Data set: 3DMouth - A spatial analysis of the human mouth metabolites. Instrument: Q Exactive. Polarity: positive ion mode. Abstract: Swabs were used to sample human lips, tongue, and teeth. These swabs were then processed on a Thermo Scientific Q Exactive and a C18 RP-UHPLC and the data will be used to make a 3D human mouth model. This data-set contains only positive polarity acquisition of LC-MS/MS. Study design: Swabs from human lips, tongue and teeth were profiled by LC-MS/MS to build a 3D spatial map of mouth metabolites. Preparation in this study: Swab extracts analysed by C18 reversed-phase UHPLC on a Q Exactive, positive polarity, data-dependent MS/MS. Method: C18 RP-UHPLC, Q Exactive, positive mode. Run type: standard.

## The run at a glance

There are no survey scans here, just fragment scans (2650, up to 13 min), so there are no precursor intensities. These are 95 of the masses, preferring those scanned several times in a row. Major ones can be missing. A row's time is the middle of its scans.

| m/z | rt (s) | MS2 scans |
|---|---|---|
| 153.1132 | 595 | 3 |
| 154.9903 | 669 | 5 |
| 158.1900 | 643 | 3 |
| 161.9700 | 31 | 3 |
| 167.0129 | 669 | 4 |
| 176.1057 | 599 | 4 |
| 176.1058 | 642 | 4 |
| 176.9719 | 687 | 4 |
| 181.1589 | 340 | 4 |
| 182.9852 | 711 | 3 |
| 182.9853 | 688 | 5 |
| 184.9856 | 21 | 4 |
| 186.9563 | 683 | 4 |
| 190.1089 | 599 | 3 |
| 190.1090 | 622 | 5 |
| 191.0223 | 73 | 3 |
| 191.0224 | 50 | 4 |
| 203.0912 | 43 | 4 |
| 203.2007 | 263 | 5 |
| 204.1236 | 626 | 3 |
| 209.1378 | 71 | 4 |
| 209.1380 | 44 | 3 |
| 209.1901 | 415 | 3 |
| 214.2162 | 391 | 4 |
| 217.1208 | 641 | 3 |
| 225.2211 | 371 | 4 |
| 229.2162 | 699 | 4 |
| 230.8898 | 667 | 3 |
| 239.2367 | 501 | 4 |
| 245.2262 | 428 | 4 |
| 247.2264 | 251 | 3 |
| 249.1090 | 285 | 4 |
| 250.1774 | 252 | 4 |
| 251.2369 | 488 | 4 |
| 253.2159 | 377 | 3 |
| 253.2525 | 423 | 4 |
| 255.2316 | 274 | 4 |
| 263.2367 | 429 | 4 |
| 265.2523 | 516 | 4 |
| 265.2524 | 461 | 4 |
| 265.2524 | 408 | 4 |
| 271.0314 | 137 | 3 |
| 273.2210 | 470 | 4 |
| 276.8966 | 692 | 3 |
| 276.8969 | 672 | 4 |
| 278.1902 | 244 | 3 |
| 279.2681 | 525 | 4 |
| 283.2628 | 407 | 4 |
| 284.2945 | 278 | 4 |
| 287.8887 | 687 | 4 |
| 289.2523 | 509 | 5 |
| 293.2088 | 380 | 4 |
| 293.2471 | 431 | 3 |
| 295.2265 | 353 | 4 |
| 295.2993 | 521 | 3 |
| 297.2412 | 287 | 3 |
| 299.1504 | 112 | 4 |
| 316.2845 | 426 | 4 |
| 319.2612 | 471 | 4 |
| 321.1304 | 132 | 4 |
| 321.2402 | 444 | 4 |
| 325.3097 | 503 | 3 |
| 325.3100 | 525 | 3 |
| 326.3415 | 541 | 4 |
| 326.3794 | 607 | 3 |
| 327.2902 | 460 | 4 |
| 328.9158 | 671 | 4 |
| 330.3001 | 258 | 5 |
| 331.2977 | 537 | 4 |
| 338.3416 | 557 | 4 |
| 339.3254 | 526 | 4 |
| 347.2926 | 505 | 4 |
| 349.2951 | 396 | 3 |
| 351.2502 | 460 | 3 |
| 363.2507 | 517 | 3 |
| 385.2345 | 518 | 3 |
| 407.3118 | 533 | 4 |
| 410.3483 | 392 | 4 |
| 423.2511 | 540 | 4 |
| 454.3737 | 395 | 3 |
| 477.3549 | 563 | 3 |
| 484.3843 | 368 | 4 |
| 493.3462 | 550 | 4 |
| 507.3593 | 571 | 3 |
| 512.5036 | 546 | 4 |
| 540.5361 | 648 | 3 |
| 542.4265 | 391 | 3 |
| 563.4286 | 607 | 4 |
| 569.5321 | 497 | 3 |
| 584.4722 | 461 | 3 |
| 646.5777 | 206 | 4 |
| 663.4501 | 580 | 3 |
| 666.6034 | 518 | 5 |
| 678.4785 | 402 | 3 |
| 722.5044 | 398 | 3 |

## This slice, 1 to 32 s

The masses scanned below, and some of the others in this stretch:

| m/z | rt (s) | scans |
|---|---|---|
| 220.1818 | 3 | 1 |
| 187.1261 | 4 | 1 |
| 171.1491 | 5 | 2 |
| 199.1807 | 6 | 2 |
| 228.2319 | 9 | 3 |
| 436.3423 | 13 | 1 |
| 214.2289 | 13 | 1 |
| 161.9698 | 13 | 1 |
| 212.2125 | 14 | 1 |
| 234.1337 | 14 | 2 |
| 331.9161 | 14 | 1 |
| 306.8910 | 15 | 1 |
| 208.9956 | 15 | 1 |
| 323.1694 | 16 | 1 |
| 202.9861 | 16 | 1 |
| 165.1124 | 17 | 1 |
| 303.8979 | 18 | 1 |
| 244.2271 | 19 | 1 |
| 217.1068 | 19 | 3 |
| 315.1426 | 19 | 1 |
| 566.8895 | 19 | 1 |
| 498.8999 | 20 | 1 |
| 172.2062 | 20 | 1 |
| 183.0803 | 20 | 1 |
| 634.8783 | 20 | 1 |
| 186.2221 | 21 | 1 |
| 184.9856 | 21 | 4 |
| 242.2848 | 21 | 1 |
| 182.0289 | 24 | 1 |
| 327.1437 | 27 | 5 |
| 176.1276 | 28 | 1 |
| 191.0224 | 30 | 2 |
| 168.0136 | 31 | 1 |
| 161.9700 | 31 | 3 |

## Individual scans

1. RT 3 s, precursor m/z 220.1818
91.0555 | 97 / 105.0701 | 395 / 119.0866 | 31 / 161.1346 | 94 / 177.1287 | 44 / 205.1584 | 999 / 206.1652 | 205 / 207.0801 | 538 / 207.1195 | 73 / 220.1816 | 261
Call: Tentative composition C13H22N3+.
Peak assignments: 105.0701 C8H9+; 205.1584 C12H19N3+•; 206.1652 C12H20N3+ loss of CH2; 220.1816 C13H22N3+ precursor

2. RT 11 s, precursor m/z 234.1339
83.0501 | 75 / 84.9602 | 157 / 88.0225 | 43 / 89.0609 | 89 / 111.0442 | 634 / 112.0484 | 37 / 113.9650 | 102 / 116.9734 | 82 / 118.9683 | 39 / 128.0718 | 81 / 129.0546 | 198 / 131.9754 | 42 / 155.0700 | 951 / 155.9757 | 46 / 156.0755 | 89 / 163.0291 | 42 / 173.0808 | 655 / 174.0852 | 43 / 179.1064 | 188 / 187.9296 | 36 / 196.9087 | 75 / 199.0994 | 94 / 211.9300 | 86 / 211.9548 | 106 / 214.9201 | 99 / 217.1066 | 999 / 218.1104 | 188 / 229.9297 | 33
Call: Likely formula C10H16O5 ([M+NH4]+, ion C10H20NO5+).
Peak assignments: 83.0501 C5H7O+; 111.0442 C6H7O2+; 129.0546 C6H9O3+; 155.0700 C8H11O3+; 173.0808 C8H13O4+ loss of C2H7NO; 217.1066 C10H17O5+ loss of NH3
Candidates for C10H16O5 [M+NH4]+, with the chance of each: Lactone G (AA-DEG), O=C1CCCCC(=O)OCCOCCO1, p=13%; 1,2,7-trioxacyclotridecane-8,13-dione, O=C1CCCCC(=O)OOCCCCO1, p=4%; none of these, p=83%

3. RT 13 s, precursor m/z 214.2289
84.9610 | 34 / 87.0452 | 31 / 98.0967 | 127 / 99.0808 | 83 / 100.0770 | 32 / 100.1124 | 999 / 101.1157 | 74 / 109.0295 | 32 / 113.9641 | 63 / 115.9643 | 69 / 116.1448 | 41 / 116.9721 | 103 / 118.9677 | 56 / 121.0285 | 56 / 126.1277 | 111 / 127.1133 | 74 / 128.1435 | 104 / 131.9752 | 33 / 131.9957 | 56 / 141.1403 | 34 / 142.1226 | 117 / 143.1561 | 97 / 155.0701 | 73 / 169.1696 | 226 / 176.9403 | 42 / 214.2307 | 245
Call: Low-mass fragments fit 169.1696 C10H21N2+, 128.1435 C8H18N+, 126.1277 C8H16N+, 100.1124 C6H14N+, 98.0967 C6H12N+.

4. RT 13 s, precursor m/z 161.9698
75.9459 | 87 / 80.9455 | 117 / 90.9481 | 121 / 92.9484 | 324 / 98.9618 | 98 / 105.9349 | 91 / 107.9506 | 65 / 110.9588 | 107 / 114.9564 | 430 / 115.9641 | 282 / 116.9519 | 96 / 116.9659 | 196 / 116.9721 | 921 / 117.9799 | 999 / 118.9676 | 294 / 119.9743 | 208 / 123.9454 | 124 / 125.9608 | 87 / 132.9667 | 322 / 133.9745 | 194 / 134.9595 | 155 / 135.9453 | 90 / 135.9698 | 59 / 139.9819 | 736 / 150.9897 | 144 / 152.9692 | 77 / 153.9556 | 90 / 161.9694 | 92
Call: Losses from the precursor: HCN to 134.9595, CO to 133.9745, CO2 to 117.9799, CH2O2 to 115.9641.

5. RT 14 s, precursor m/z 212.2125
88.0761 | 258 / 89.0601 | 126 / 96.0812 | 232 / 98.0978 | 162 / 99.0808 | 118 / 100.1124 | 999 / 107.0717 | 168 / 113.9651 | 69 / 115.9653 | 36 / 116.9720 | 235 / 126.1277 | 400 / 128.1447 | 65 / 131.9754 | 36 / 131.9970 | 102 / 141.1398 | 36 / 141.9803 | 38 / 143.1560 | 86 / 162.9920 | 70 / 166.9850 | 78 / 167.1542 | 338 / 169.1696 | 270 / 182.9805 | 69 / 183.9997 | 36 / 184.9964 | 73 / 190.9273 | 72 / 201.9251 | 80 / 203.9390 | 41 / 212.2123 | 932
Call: Tentative composition C12H26N3+. The call may need more than this one scan.
Peak assignments: 96.0812 C6H10N+; 100.1124 C6H14N+; 126.1277 C8H16N+ loss of C4H10N2; 167.1542 C10H19N2+ loss of C2H7N; 169.1696 C10H21N2+ loss of C2H5N; 212.2123 C12H26N3+ precursor

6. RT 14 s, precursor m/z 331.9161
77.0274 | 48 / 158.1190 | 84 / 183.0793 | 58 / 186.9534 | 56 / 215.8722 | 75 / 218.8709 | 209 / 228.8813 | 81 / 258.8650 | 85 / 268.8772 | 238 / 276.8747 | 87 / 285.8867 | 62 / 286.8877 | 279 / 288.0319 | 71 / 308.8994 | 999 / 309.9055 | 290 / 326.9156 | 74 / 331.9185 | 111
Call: Likely inorganic or metal-containing ion.

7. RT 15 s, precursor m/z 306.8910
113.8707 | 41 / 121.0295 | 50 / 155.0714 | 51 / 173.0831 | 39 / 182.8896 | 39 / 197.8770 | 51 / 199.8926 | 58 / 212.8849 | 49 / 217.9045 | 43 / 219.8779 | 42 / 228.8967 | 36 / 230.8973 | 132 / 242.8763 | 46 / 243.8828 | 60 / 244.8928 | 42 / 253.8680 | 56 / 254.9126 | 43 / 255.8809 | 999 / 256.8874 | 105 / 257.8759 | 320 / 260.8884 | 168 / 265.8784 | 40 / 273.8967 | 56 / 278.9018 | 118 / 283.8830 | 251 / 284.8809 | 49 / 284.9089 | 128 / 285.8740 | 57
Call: Likely inorganic or metal-containing ion.

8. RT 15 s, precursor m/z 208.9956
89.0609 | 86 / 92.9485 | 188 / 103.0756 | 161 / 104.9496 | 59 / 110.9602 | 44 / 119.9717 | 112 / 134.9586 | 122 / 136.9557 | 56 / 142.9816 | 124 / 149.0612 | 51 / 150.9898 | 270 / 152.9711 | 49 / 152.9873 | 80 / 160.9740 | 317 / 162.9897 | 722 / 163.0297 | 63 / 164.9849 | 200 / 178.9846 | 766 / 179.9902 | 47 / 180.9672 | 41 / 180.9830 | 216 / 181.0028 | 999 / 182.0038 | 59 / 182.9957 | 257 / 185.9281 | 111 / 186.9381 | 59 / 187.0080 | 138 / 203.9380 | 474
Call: Losses from the precursor: CH2O to 178.9846, CH2O2 to 162.9897.

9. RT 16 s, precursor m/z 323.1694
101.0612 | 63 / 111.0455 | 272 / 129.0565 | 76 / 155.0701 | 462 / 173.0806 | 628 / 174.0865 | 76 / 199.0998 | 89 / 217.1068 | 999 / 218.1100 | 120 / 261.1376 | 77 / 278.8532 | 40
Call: The ion is C14H27O8+.
Peak assignments: 155.0701 C8H11O3+; 173.0806 C8H13O4+; 217.1068 C10H17O5+

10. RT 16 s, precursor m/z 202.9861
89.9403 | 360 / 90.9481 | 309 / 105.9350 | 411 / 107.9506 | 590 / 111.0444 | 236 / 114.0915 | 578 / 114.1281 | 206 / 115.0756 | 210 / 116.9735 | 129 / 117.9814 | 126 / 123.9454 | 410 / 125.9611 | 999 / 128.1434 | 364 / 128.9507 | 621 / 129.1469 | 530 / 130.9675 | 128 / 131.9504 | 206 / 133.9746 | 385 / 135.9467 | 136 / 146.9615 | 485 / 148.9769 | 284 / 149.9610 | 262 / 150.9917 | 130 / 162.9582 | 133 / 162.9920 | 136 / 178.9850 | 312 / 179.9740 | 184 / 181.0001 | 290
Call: Likely inorganic or metal-containing ion.

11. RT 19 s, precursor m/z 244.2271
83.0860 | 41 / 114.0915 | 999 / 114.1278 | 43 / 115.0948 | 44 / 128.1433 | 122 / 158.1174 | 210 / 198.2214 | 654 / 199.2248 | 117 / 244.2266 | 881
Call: Ion C14H30NO2+; neutral C14H29NO2, RDBE 1; structure open.
Peak assignments: 83.0860 C6H11+; 114.0915 C6H12NO+; 114.1278 C7H16N+; 128.1433 C8H18N+; 158.1174 C8H16NO2+ loss of C6H14; 198.2214 C13H28N+ loss of CH2O2; 244.2266 C14H30NO2+ precursor

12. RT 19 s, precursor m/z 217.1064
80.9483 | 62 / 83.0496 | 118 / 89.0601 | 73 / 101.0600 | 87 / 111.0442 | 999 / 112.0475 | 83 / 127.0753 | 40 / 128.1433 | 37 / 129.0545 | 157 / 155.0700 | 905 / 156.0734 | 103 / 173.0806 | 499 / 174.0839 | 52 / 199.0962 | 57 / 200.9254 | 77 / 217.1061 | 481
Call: The ion is C10H17O5+.
Peak assignments: 83.0496 C5H7O+; 89.0601 C4H9O2+; 101.0600 C5H9O2+; 111.0442 C6H7O2+; 127.0753 C7H11O2+ loss of C3H6O3; 129.0545 C6H9O3+ loss of C4H8O2; 155.0700 C8H11O3+ loss of C2H6O2; 173.0806 C8H13O4+ loss of C2H4O; 199.0962 C10H15O4+ loss of H2O; 217.1061 C10H17O5+ precursor

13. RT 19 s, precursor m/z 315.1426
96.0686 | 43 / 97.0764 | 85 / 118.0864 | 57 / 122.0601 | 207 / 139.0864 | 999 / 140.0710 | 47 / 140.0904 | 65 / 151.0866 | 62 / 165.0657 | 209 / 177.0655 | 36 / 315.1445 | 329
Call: Low-mass fragments fit 151.0866 C8H11N2O+, 122.0601 C7H8NO+, 118.0864 C5H12NO2+, 97.0764 C5H9N2+.

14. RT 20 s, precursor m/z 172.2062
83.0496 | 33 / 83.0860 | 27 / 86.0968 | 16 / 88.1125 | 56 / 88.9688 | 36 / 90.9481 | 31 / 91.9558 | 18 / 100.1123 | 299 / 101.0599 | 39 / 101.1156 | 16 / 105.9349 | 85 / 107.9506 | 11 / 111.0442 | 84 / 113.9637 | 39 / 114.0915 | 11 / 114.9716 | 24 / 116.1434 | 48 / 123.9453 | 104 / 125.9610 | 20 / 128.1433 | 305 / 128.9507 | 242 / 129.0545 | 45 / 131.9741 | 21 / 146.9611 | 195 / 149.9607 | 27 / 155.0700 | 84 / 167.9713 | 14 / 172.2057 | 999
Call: Tentative composition C11H26N+.

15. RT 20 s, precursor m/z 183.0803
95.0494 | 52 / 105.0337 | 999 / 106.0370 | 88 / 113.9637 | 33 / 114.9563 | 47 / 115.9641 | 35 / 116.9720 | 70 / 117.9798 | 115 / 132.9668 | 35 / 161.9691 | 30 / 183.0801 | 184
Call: [M+H]+ of C13H10O, probably Benzophenone, O=C(c1ccccc1)c1ccccc1.
Peak assignments: 95.0494 C6H7O+ loss of C7H4; 105.0337 C7H5O+ benzoyl; 183.0801 C13H11O+ precursor
Candidates for C13H10O [M+H]+, with the chance of each: Benzophenone, O=C(c1ccccc1)c1ccccc1, p=78%; none of these, p=22%

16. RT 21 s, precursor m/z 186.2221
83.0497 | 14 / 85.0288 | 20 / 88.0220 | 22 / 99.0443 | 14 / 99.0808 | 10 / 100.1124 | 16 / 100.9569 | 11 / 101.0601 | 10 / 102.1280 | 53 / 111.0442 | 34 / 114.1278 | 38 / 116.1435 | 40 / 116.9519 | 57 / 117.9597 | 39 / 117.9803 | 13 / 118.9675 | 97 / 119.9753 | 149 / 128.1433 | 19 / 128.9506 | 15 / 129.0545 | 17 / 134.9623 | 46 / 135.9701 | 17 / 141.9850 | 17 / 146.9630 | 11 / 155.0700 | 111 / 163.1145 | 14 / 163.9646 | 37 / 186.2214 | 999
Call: Tentative composition C12H28N+. May be an in-source fragment.

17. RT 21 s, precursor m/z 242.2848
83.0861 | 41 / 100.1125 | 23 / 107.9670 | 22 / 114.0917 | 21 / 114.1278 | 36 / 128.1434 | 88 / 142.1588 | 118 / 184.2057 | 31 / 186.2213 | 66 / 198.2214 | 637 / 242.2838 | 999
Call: Tentative composition C16H36N+. This scan alone may not settle the call.
Peak assignments: 83.0861 C6H11+; 114.1278 C7H16N+; 128.1434 C8H18N+; 142.1588 C9H20N+; 184.2057 C12H26N+ loss of C4H10; 186.2213 C12H28N+ loss of C4H8; 198.2214 C13H28N+ loss of C3H8; 242.2838 C16H36N+ precursor

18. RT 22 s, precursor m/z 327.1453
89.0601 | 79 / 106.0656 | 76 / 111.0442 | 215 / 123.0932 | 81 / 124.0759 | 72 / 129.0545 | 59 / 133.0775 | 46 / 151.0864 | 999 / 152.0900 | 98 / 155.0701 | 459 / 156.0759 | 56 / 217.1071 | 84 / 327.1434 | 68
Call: Low-mass fragments fit 124.0759 C7H10NO+, 111.0442 C6H7O2+, 106.0656 C7H8N+, 89.0601 C4H9O2+.

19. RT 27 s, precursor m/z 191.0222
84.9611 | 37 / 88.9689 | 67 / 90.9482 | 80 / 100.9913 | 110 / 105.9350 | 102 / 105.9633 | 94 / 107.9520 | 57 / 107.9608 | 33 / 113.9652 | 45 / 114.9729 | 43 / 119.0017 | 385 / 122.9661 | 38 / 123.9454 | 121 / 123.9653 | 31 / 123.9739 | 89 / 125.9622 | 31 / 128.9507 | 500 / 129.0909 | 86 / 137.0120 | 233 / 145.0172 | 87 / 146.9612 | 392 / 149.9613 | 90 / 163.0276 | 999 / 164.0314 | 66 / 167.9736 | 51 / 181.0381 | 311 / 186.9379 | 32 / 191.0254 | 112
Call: Likely metal adduct ion.

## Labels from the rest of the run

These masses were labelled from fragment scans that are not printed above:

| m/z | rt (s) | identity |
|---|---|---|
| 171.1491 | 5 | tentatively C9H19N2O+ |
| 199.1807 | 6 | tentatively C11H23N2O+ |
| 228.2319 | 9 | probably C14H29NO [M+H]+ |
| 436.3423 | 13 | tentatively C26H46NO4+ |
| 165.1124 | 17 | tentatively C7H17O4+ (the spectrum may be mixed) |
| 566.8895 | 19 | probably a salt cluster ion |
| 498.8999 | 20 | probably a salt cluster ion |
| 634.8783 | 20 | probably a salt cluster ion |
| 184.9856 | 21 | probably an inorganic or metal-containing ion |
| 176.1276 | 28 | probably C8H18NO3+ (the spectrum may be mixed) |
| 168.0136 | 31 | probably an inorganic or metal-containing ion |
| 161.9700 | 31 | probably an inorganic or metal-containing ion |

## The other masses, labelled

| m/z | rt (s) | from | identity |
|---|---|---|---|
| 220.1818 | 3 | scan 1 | tentatively C13H22N3+ |
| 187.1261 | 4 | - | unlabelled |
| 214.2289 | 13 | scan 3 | unlabelled |
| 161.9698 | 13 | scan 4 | unlabelled |
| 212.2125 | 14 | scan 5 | tentatively C12H26N3+ |
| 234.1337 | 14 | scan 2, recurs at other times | probably C10H16O5 [M+NH4]+ (perhaps background, or a peak's tail) |
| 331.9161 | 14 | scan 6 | probably an inorganic or metal-containing ion |
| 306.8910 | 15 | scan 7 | probably an inorganic or metal-containing ion |
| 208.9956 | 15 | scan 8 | unlabelled |
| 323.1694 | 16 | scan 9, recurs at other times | C14H27O8+ (perhaps background, or a peak's tail) |
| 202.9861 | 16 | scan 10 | probably an inorganic or metal-containing ion |
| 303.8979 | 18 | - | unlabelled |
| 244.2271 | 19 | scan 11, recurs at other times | C14H30NO2+ (perhaps background, or a peak's tail) |
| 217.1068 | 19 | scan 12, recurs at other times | C10H17O5+ (perhaps background, or a peak's tail) |
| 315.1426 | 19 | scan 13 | unlabelled |
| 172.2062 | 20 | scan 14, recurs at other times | tentatively C11H26N+ (perhaps background, or a peak's tail) |
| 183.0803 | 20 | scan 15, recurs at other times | likely Benzophenone, C13H10O [M+H]+, usually a lab contaminant (perhaps background, or a peak's tail) |
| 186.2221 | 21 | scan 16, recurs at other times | tentatively C12H28N+ (perhaps background, or a peak's tail) |
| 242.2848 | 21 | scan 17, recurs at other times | tentatively C16H36N+ (perhaps background, or a peak's tail) |
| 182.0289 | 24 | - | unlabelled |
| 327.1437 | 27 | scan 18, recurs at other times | unlabelled (perhaps background, or a peak's tail) |
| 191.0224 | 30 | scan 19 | probably a metal adduct ion |